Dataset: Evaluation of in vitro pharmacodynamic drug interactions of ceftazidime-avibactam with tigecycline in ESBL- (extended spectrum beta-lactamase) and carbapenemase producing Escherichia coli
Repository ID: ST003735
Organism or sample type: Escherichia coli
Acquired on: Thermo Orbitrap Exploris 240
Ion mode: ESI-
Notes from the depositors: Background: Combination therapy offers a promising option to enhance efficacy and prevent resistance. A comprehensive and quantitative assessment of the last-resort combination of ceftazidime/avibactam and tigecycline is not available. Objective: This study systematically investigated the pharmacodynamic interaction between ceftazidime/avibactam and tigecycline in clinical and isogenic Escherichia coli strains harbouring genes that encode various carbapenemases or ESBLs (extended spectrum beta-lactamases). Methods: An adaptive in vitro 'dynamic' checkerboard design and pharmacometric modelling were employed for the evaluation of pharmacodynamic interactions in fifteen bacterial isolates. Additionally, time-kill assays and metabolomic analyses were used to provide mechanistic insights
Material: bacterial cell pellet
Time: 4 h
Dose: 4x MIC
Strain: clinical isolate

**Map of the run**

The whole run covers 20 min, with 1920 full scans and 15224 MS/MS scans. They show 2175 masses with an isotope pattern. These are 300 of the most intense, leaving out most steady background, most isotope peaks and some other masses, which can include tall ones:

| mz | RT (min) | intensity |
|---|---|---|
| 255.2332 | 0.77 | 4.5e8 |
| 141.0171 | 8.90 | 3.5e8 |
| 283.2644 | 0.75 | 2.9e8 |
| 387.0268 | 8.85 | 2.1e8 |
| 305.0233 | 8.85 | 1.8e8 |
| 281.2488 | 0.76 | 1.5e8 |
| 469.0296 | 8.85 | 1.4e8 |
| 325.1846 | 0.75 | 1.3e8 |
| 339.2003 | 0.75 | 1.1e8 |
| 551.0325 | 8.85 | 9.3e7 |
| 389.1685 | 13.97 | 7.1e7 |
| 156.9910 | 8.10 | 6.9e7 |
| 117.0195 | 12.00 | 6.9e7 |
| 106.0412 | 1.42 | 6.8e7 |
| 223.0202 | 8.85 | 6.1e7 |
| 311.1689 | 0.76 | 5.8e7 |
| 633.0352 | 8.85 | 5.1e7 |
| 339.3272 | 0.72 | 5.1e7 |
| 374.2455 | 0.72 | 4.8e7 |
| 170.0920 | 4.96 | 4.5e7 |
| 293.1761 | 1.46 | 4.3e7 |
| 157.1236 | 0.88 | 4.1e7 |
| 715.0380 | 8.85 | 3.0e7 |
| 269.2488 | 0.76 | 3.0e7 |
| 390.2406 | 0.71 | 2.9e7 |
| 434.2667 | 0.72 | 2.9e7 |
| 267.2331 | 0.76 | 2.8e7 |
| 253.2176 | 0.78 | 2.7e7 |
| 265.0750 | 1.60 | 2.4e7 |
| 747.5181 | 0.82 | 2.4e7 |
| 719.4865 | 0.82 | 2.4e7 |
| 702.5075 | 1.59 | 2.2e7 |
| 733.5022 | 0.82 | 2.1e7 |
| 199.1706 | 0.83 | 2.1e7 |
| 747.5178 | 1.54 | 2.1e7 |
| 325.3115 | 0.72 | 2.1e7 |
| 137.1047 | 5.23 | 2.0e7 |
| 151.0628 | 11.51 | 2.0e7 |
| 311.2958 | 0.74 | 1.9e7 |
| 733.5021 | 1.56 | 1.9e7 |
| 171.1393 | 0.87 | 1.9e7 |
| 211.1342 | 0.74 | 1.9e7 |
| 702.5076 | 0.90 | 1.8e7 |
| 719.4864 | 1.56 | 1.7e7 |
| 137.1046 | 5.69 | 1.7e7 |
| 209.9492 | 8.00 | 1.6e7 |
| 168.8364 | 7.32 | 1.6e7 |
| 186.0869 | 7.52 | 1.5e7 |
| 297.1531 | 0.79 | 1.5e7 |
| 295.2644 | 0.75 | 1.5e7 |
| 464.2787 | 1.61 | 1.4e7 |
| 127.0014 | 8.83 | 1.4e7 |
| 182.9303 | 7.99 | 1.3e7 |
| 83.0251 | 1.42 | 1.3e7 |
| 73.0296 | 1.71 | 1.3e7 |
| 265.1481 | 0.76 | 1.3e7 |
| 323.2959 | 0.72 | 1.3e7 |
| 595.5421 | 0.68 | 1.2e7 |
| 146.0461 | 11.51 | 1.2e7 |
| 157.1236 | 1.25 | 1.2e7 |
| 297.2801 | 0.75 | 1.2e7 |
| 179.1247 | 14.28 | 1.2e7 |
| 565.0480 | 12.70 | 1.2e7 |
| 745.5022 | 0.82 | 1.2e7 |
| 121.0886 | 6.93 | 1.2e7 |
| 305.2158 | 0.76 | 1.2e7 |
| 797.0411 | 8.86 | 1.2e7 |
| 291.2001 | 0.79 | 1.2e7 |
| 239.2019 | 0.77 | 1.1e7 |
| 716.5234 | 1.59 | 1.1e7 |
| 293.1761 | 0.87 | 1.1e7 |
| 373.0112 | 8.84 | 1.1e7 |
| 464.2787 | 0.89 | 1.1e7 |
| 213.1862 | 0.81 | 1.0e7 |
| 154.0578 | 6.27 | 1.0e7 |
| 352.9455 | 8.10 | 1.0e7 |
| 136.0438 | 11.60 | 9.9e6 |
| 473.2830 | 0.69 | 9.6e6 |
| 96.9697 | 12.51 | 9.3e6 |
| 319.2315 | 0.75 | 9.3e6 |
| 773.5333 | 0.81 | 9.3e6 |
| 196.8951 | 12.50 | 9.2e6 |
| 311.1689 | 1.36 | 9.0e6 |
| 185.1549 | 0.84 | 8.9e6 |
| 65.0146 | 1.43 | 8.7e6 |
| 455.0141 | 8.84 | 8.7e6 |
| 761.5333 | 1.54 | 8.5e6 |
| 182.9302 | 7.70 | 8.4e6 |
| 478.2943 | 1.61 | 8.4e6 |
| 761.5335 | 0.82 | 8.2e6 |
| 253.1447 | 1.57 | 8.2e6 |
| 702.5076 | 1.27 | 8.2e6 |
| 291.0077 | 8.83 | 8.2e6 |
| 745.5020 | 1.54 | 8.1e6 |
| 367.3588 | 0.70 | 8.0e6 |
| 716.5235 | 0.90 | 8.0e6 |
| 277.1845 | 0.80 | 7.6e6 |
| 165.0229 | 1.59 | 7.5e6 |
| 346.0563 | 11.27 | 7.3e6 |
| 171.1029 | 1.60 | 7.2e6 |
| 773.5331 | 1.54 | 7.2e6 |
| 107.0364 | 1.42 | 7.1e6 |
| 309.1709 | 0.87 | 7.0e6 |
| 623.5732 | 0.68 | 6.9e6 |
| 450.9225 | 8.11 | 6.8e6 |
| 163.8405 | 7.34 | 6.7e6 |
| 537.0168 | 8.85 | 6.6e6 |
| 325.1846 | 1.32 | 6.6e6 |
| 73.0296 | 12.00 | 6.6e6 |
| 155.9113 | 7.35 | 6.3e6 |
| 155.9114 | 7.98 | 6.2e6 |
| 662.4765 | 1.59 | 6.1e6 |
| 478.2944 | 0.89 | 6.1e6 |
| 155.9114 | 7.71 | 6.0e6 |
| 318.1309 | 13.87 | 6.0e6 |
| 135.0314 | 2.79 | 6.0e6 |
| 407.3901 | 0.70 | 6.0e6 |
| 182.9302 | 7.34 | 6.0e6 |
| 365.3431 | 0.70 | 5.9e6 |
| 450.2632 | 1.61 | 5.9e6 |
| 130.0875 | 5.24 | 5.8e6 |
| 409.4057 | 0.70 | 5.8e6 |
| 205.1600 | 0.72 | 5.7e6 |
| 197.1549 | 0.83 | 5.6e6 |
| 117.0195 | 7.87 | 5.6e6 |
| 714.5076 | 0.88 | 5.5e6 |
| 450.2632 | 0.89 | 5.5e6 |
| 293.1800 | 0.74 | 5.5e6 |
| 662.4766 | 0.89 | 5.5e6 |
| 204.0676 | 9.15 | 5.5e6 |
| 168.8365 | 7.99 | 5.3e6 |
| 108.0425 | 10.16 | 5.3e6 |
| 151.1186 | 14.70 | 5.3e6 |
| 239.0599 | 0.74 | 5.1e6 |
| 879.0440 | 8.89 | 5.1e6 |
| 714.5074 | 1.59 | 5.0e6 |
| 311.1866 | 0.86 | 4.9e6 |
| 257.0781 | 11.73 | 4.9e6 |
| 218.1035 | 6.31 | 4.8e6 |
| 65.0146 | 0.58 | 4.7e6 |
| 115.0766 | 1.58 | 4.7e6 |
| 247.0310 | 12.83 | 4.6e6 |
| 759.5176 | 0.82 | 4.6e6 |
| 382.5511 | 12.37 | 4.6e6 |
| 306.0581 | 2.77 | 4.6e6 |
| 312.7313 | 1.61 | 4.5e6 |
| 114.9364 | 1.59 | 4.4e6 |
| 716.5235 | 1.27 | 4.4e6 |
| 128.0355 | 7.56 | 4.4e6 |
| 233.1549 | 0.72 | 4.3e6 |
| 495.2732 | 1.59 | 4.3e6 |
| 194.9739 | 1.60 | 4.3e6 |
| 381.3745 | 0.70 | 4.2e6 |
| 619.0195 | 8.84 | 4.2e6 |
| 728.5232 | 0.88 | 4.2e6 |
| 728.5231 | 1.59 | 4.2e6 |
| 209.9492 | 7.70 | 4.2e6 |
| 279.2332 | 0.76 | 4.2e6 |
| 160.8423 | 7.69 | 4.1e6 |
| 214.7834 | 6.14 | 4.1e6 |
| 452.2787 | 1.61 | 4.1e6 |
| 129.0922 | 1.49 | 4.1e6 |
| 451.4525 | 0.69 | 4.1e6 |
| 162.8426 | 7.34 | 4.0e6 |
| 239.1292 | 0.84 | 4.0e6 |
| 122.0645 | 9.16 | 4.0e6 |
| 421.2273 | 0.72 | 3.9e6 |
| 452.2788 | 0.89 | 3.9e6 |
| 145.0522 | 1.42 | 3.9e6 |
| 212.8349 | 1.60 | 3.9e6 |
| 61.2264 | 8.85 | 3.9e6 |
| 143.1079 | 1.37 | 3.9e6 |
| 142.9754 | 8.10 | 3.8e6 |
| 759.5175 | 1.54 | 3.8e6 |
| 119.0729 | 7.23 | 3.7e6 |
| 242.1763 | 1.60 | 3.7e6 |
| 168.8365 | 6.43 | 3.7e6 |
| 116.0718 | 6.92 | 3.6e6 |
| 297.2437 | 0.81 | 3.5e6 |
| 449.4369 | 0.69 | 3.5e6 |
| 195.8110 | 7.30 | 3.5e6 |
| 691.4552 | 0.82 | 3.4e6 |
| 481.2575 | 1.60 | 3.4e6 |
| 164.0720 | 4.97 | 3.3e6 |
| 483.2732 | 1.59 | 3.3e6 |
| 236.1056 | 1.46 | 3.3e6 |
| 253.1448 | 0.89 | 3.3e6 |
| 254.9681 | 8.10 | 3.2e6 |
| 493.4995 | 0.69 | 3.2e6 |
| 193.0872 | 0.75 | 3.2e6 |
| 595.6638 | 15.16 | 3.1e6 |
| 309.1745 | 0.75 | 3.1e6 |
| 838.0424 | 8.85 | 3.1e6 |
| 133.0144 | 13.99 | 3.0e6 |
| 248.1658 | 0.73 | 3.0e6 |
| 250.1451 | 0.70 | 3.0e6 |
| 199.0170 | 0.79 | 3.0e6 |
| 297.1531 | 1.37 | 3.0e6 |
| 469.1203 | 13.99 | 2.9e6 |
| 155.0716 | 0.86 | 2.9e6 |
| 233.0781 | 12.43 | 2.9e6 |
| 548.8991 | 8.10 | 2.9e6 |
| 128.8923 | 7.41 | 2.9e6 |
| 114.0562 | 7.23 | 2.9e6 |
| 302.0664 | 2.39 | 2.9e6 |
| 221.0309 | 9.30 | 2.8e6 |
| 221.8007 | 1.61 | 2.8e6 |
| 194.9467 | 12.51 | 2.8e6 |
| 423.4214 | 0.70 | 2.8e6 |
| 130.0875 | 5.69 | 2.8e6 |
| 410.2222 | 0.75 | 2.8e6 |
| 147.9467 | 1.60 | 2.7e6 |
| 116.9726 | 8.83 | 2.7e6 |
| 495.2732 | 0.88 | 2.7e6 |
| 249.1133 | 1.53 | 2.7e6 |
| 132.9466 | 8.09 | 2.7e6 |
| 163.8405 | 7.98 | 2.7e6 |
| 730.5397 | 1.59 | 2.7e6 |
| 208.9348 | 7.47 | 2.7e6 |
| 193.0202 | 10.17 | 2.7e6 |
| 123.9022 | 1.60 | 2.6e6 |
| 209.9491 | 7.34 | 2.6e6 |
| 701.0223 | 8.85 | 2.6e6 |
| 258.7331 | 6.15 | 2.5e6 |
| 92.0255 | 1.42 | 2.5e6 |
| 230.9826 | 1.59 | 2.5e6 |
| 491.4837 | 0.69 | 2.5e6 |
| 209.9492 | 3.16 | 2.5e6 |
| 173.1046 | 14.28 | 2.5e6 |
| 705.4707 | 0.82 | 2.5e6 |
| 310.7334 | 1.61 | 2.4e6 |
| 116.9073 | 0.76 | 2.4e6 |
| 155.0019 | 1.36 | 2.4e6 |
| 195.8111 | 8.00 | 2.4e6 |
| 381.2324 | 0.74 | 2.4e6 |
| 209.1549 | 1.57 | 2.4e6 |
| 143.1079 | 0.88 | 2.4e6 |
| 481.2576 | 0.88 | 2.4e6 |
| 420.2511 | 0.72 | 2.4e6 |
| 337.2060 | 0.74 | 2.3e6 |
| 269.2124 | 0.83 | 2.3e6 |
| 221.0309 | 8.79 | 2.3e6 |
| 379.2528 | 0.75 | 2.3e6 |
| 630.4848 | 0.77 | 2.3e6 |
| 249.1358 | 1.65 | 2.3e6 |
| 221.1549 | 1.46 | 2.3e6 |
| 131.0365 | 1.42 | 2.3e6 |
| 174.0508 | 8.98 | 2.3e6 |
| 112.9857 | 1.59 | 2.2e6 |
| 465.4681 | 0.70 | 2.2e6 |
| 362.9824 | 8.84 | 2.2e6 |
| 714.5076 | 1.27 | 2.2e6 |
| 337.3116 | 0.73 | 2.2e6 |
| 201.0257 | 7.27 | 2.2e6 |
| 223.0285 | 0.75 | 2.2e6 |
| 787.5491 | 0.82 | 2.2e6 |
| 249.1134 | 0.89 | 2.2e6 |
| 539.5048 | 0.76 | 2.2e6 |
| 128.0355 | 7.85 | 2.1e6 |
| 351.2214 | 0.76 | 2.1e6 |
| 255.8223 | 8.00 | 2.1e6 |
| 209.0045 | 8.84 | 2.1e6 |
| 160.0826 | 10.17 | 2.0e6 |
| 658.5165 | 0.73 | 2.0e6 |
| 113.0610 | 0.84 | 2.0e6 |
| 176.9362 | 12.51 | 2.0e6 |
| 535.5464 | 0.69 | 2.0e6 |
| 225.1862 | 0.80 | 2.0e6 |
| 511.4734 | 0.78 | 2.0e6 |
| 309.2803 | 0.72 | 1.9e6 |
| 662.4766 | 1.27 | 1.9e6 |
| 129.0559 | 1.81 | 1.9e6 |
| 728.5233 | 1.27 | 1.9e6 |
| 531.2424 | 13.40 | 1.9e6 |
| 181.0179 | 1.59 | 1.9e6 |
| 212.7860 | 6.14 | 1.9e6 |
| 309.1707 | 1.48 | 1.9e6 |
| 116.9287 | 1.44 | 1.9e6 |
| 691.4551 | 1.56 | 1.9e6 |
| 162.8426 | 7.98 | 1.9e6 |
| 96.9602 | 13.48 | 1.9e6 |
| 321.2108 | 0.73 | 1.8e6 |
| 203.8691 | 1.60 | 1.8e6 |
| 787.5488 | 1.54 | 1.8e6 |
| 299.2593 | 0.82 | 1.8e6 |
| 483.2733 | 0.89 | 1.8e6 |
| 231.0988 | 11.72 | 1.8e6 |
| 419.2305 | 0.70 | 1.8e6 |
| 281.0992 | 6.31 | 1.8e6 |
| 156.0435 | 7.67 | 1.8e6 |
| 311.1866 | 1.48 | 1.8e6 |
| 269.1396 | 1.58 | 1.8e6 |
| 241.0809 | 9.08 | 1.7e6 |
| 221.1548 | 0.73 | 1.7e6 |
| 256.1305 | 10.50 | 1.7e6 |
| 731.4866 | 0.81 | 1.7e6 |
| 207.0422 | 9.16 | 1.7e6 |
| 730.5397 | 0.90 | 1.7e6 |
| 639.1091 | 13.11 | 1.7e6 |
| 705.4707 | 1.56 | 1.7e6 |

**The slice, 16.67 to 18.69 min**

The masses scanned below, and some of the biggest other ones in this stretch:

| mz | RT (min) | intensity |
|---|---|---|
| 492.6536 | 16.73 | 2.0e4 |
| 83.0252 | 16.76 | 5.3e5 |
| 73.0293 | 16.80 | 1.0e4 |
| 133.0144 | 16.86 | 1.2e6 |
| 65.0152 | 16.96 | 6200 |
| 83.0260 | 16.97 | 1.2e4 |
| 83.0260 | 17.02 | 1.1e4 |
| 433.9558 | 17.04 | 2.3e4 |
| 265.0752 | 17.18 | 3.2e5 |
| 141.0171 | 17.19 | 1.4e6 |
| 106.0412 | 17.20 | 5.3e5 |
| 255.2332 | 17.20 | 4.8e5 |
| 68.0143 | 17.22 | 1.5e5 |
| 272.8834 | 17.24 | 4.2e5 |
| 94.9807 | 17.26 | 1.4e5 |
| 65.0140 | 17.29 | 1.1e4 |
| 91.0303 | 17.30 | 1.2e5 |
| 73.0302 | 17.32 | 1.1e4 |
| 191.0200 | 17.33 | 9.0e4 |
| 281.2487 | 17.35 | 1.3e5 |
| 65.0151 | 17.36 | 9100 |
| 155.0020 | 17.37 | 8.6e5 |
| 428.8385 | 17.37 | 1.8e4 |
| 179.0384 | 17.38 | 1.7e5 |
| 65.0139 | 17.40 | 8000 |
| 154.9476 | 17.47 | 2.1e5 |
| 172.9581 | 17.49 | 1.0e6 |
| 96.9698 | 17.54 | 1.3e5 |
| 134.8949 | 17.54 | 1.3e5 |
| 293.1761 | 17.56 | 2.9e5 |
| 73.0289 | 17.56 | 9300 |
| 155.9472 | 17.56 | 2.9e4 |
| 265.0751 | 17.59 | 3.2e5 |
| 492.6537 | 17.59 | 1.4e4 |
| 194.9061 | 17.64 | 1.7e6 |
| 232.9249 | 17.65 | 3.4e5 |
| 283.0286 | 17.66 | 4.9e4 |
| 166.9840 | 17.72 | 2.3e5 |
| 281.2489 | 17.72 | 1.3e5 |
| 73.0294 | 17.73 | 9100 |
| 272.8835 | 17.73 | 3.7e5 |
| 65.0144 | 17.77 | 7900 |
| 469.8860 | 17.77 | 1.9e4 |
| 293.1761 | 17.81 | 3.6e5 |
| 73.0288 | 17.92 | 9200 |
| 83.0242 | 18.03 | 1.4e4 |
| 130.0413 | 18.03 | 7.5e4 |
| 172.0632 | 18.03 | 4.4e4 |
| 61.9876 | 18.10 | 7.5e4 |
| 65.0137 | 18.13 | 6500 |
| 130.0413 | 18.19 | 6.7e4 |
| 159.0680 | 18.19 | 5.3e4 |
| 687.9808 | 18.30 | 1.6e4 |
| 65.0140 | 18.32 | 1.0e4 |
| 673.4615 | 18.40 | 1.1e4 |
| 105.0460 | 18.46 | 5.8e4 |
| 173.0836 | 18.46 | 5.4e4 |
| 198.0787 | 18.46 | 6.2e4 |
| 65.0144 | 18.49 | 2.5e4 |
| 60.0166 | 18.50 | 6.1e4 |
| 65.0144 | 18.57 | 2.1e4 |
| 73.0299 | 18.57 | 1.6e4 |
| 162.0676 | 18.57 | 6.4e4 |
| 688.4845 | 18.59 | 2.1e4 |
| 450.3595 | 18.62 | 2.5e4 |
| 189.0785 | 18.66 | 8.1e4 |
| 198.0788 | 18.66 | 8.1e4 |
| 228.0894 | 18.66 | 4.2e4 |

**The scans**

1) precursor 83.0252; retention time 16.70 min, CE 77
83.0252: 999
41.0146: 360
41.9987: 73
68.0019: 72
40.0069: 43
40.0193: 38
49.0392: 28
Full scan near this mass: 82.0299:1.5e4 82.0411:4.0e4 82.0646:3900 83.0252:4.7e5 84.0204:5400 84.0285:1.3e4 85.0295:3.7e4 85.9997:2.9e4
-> C3H3N2O-; most likely C3H4N2O as [M-H]-. No structure assigned.
Candidates for C3H4N2O [M-H]-, with the chance of each:
  N-cyanoacetamide, CC(=O)NC#N (0.31)
  other (0.69)
Fragment ions:
  40.0193 = C2H2N- loss of HNCO
  41.9987 = CNO- loss of C2H3N
  68.0019 = C2N2O-•
  83.0252 = precursor

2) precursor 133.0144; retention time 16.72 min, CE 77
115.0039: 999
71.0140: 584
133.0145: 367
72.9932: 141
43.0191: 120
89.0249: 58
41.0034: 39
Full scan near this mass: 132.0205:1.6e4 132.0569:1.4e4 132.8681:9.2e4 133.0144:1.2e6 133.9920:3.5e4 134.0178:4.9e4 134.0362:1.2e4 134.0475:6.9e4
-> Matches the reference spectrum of Malic acid. Formula C4H6O5, ion [M-H]-, structure O=C(O)CC(O)C(=O)O.
Fragment ions:
  41.0034 = C2HO- loss of C2H4O4
  43.0191 = C2H3O- loss of C2H2O4
  71.0140 = C3H3O2- loss of CH2O3
  72.9932 = C2HO3- loss of C2H4O2
  89.0249 = C3H5O3- loss of CO2
  115.0039 = C4H3O4- loss of H2O
  133.0145 = precursor

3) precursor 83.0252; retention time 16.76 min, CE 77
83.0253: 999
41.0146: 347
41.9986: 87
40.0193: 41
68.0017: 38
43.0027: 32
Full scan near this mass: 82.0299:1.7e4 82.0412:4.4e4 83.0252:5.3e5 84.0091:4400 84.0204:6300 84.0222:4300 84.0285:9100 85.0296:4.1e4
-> C3H3N2O-; most likely C3H4N2O as [M-H]-. No structure assigned.
Candidates for C3H4N2O [M-H]-, with the chance of each:
  N-cyanoacetamide, CC(=O)NC#N (0.31)
  other (0.69)
Fragment ions:
  40.0193 = C2H2N- loss of HNCO
  41.9986 = CNO- loss of C2H3N
  68.0017 = C2N2O-•
  83.0253 = precursor

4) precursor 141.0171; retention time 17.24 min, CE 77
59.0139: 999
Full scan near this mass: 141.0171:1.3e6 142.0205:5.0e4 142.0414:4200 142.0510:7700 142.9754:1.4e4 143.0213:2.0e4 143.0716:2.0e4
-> Best ion formula, uncertain: C4H6NaO4-. This ion alone may not settle the call.
Fragment ions:
  59.0139 = C2H3O2- loss of C2H3NaO2

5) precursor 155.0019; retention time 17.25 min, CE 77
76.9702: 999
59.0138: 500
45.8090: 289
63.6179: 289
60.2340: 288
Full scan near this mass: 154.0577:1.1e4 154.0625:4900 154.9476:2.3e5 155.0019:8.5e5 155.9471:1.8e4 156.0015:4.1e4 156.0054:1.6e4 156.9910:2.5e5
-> Best ion formula, uncertain: C3H7O5S-.
Candidates, with the chance of each:
  LLQ, O=S(=O)(O)CC(O)CO as [M-H]- (0.06)
  methyl hydroxymethanesulfinate, COS(=O)CO as [M+HCOO]- (0.04)
  1,2,3-trihydroxypropane-1-sulfinic acid, O=S(O)C(O)C(O)CO as [M-H]- (0.04)
  other (0.86)
Fragment ions:
  59.0138 = C2H3O2- loss of CH4O3S
  76.9702 = CHO2S- loss of C2H6O3

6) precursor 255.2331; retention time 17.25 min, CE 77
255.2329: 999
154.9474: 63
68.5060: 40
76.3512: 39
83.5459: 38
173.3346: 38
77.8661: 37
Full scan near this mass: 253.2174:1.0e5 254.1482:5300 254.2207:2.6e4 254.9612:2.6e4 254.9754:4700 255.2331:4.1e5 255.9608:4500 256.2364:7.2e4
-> The ion is C16H31O2-. A better scan would help confirm this.

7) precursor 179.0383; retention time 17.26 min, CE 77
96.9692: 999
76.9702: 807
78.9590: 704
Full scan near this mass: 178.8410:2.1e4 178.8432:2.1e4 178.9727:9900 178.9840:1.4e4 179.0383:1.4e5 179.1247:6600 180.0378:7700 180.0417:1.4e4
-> Best ion formula, uncertain: C6H11O4S-. A better scan would help confirm this. Some main peaks are unassigned, so the spectrum may be mixed.

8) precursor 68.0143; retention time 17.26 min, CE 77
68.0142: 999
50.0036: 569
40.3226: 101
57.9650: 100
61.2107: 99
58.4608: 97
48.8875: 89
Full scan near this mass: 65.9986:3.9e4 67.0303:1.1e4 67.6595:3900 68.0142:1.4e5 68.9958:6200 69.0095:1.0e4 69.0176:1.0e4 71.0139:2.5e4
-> C3H2NO-; most likely C3H3NO as [M-H]-. No structure assigned.
Fragment ions:
  50.0036 = C3N- loss of H2O
  68.0142 = precursor

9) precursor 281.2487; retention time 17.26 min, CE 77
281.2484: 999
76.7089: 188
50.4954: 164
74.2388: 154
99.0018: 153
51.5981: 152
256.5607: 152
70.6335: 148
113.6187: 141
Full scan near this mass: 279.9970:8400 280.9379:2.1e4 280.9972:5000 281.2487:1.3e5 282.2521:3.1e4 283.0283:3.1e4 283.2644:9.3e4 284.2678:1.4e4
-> The ion is C18H33O2-. A better scan would help confirm this. Some main peaks are unassigned, so the spectrum may be mixed.

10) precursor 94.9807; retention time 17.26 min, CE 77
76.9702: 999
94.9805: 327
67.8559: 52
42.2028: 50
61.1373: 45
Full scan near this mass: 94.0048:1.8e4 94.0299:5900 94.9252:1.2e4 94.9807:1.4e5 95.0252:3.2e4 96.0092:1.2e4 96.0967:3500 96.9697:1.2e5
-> CH3O3S-; most likely CH4O3S as [M-H]-. No structure assigned. A better scan would help confirm this.
Candidates for CH4O3S [M-H]-, with the chance of each:
  Methanesulfonic acid, CS(=O)(=O)O (0.29)
  C=S(=O)(O)O (0.05)
  hydroxymethanesulfinic acid, O=S(O)CO (0.03)
  other (0.63)
Fragment ions:
  76.9702 = CHO2S- loss of H2O
  94.9805 = precursor

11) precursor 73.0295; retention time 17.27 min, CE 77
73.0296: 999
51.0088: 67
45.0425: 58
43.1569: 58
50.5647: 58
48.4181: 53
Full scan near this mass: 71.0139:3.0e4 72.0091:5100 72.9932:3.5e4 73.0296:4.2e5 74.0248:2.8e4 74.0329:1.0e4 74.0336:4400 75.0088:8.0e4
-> The ion is C3H5O2-. A better scan would help confirm this.

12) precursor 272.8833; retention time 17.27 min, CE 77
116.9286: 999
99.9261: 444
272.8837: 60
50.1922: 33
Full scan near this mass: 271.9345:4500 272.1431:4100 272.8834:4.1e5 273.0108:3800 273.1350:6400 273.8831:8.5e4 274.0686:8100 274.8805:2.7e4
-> Reads as inorganic or metal-containing ion. A better scan would help confirm this.

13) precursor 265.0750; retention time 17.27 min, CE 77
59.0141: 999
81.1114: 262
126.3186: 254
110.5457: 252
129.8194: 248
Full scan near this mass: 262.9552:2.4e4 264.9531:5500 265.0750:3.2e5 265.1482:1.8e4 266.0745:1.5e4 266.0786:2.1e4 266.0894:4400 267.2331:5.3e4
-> Best ion formula, uncertain: C10H17O6S-. A better scan would help confirm this. Some main peaks are unassigned, so the spectrum may be mixed.

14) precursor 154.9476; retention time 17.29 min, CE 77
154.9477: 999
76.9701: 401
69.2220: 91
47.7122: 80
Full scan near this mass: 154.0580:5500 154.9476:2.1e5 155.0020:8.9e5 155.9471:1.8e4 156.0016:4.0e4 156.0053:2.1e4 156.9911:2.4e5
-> The ion is C2H3O4S2-. A better scan would help confirm this. The spectrum may be mixed.
Fragment ions:
  76.9701 = CHO2S- loss of CH2O2S
  154.9477 = precursor

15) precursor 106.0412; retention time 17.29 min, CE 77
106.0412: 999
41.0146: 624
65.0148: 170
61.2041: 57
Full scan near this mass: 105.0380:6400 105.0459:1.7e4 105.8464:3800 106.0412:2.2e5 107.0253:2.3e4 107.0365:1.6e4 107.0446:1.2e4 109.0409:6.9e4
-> C5H4N3-; most likely C5H5N3 as [M-H]-. No structure assigned.
Candidates for C5H5N3 [M-H]-, with the chance of each:
  5-ethynyl-1H-imidazol-2-amine, C#Cc1cnc(N)[nH]1 (0.10)
  CC(CC#N)=NC#N (in silico) (0.04)
  other (0.86)
Fragment ions:
  65.0148 = C3HN2- loss of C2H3N
  106.0412 = precursor

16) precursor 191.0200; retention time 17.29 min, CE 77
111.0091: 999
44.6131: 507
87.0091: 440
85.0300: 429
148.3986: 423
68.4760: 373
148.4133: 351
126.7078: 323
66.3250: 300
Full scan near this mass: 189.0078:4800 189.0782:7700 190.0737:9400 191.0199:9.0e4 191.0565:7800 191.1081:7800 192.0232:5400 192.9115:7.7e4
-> Tentatively Citric acid, O=C(O)CC(O)(CC(=O)O)C(=O)O (C6H8O7, [M-H]-). Some main peaks are unassigned, so the spectrum may be mixed.

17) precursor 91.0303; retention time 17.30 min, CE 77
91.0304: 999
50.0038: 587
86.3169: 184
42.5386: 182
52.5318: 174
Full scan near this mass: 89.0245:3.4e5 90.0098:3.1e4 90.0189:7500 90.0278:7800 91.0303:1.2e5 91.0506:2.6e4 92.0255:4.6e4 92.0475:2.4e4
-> C5H3N2-; most likely C5H4N2 as [M-H]-. No structure assigned. A better scan would help confirm this.
Candidates for C5H4N2 [M-H]-, with the chance of each:
  Pyrrole-2-carbonitrile, N#Cc1ccc[nH]1 (0.30)
  1H-pyrrole-3-carbonitrile, N#Cc1cc[nH]c1 (0.05)
  other (0.65)
Fragment ions:
  50.0038 = C3N- loss of C2H3N
  91.0304 = precursor

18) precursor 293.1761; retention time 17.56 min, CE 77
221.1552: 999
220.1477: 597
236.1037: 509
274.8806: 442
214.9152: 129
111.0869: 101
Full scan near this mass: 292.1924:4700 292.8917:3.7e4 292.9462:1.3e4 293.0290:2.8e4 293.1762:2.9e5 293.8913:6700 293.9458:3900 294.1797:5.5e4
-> The ion is C17H25O4-. A better scan would help confirm this.
Candidates for C17H26O4 [M-H]-, with the chance of each:
  Embelin, CCCCCCCC=CCCc1c(O)c(O)cc(O)c1O (0.36)
  other (0.64)
Fragment ions:
  220.1477 = C14H20O2-•
  221.1552 = C14H21O2- loss of C3H4O2

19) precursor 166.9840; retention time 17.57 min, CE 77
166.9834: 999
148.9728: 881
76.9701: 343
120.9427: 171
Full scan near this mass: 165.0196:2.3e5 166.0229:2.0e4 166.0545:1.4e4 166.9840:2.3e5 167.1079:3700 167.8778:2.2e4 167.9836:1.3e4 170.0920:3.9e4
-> Reads as inorganic or metal-containing ion.

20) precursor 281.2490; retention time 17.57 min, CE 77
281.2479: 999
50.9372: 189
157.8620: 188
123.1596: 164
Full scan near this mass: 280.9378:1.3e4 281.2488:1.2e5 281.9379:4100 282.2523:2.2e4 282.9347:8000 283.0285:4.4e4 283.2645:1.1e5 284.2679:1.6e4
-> The ion is C18H33O2-.

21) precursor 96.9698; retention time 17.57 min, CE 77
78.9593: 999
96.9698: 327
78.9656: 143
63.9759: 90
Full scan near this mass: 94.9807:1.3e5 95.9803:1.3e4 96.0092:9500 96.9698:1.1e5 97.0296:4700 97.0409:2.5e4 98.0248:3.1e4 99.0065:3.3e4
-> Best ion formula, uncertain: CH2ClO3-.
Candidates for CH3ClO3 [M-H]-, with the chance of each:
  chloromethanetriol, OC(O)(O)Cl (0.37)
  other (0.63)
Fragment ions:
  78.9593 = CClO2- loss of H2O
  96.9698 = precursor

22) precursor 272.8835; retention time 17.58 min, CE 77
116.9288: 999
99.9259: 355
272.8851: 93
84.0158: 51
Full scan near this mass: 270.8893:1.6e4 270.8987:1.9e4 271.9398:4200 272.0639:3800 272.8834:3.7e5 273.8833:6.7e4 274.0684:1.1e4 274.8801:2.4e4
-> Reads as inorganic or metal-containing ion. A better scan would help confirm this.

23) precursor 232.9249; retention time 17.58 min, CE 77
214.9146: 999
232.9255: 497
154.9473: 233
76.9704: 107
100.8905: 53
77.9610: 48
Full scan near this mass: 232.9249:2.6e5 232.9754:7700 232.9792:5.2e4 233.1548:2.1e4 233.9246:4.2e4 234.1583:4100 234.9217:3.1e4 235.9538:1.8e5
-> Reads as inorganic or metal-containing ion.

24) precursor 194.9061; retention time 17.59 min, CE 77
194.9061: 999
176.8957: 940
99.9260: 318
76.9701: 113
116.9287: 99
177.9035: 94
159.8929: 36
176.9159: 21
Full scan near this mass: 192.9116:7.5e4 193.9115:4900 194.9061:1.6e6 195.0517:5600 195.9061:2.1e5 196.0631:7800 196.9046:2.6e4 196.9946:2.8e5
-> Reads as inorganic or metal-containing ion.

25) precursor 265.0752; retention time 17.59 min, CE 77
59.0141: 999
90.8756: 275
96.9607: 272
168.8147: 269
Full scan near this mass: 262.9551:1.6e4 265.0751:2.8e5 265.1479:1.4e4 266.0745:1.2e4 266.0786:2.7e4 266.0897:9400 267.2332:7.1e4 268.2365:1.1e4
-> Best ion formula, uncertain: C10H17O6S-.
Fragment ions:
  59.0141 = C2H3O2-
  96.9607 = HO4S-

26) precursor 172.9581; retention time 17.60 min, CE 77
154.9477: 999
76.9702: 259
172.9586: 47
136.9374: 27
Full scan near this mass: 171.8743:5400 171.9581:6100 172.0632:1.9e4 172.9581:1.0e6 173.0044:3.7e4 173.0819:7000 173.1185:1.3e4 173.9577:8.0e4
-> Best ion formula, uncertain: C2H5O5S2-. This ion alone may not settle the call.
Fragment ions:
  76.9702 = CHO2S- loss of CH4O3S
  154.9477 = C2H3O4S2- loss of H2O
  172.9586 = precursor

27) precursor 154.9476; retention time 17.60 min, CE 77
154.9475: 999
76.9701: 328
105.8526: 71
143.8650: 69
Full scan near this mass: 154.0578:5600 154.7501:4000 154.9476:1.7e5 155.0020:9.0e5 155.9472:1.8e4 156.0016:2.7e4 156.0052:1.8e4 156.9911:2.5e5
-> Best ion formula, uncertain: C2H3O4S2-. The spectrum may be mixed.
Fragment ions:
  76.9701 = CHO2S- loss of CH2O2S
  154.9475 = precursor

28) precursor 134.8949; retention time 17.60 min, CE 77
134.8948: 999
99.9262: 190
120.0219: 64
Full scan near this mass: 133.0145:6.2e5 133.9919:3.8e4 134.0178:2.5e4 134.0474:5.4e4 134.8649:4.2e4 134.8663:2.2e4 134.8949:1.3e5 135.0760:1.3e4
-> Reads as inorganic or metal-containing ion. A better scan would help confirm this.

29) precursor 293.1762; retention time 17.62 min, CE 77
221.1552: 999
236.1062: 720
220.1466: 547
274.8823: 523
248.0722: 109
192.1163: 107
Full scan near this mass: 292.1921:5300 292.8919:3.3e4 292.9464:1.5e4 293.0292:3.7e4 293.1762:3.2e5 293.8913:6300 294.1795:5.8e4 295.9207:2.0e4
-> Ranked ion formulas (unconfirmed): C17H25O4-, score 0.90. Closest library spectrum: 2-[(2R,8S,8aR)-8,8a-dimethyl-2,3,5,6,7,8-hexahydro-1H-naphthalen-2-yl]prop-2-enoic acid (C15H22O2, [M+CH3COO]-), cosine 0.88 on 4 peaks; too weak to name it.

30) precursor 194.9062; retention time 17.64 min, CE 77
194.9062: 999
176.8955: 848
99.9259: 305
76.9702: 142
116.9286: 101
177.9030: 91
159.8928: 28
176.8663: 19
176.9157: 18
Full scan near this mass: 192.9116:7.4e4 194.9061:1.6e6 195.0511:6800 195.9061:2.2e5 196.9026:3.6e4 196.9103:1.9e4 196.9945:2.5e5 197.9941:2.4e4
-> Reads as inorganic or metal-containing ion.

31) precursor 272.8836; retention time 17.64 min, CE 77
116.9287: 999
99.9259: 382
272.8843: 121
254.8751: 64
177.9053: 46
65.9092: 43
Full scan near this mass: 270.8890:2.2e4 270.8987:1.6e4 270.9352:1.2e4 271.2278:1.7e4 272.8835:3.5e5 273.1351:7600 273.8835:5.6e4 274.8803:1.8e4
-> Reads as inorganic or metal-containing ion. A better scan would help confirm this.

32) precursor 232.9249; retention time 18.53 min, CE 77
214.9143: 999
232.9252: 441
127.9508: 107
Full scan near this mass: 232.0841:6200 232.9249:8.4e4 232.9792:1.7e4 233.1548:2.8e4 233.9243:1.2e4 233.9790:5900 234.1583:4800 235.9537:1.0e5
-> Reads as inorganic or metal-containing ion. A better scan would help confirm this.

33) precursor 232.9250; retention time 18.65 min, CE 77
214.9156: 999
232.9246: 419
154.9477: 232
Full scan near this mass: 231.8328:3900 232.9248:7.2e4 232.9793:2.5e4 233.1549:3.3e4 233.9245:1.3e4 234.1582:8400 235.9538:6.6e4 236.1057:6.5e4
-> Reads as inorganic or metal-containing ion. A better scan would help confirm this.

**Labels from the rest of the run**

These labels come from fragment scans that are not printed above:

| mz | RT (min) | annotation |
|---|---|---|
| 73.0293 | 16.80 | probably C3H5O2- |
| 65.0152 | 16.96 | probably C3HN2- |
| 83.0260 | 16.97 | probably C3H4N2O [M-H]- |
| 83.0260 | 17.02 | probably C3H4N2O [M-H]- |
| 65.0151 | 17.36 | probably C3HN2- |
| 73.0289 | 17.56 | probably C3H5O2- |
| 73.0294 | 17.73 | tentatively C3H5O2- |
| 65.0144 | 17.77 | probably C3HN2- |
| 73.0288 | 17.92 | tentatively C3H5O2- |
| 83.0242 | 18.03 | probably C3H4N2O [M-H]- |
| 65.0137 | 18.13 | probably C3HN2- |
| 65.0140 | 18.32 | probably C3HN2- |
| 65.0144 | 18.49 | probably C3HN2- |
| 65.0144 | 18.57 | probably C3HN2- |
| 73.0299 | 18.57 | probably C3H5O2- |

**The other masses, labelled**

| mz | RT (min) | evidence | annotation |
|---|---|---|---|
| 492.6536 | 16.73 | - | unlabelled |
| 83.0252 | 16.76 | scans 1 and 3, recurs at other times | probably C3H4N2O [M-H]- (perhaps background, or a peak's tail) |
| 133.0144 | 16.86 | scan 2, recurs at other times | putatively Malic acid, C4H6O5 [M-H]- (perhaps background, or a peak's tail) |
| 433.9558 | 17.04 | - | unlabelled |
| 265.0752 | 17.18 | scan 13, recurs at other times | tentatively C10H17O6S- (the spectrum may be mixed) (perhaps background, or a peak's tail) |
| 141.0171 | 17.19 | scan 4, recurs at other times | tentatively C4H6NaO4- (perhaps background, or a peak's tail) |
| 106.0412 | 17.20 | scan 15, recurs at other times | probably C5H5N3 [M-H]- (perhaps background, or a peak's tail) |
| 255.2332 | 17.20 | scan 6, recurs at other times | probably C16H31O2- (perhaps background, or a peak's tail) |
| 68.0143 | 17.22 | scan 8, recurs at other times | probably C3H3NO [M-H]- (perhaps background, or a peak's tail) |
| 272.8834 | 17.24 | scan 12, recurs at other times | probably an inorganic or metal-containing ion (perhaps background, or a peak's tail) |
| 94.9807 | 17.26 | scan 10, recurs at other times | probably CH4O3S [M-H]- (perhaps background, or a peak's tail) |
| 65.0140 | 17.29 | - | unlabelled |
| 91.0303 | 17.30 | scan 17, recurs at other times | probably C5H4N2 [M-H]- (perhaps background, or a peak's tail) |
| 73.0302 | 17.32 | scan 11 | probably C3H5O2- |
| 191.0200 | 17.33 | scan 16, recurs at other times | tentatively Citric acid, C6H8O7 [M-H]- (the spectrum may be mixed) (perhaps background, or a peak's tail) |
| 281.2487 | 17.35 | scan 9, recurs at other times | probably C18H33O2- (the spectrum may be mixed) (perhaps background, or a peak's tail) |
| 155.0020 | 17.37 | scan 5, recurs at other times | tentatively C3H7O5S- (perhaps background, or a peak's tail) |
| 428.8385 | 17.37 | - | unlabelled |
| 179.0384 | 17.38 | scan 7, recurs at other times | tentatively C6H11O4S- (the spectrum may be mixed) (perhaps background, or a peak's tail) |
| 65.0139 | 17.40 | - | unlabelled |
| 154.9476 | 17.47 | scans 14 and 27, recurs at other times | probably C2H3O4S2- (the spectrum may be mixed) (perhaps background, or a peak's tail) |
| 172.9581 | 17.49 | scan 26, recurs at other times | tentatively C2H5O5S2- (perhaps background, or a peak's tail) |
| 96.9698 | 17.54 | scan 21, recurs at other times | tentatively CH2ClO3- (perhaps background, or a peak's tail) |
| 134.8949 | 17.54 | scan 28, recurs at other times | probably an inorganic or metal-containing ion (perhaps background, or a peak's tail) |
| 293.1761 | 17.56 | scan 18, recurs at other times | probably C17H25O4- (perhaps background, or a peak's tail) |
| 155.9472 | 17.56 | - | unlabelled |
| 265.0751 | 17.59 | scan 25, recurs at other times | tentatively C10H17O6S- (perhaps background, or a peak's tail) |
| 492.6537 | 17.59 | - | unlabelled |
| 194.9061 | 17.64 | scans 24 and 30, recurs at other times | probably an inorganic or metal-containing ion (perhaps background, or a peak's tail) |
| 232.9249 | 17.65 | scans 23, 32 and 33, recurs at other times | probably an inorganic or metal-containing ion (perhaps background, or a peak's tail) |
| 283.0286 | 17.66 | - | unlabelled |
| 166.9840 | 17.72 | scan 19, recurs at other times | probably an inorganic or metal-containing ion (perhaps background, or a peak's tail) |
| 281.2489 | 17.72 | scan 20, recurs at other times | probably C18H33O2- (perhaps background, or a peak's tail) |
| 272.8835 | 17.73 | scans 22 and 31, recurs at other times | probably an inorganic or metal-containing ion (perhaps background, or a peak's tail) |
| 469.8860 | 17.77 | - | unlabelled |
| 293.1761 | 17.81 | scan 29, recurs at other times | unlabelled (perhaps background, or a peak's tail) |
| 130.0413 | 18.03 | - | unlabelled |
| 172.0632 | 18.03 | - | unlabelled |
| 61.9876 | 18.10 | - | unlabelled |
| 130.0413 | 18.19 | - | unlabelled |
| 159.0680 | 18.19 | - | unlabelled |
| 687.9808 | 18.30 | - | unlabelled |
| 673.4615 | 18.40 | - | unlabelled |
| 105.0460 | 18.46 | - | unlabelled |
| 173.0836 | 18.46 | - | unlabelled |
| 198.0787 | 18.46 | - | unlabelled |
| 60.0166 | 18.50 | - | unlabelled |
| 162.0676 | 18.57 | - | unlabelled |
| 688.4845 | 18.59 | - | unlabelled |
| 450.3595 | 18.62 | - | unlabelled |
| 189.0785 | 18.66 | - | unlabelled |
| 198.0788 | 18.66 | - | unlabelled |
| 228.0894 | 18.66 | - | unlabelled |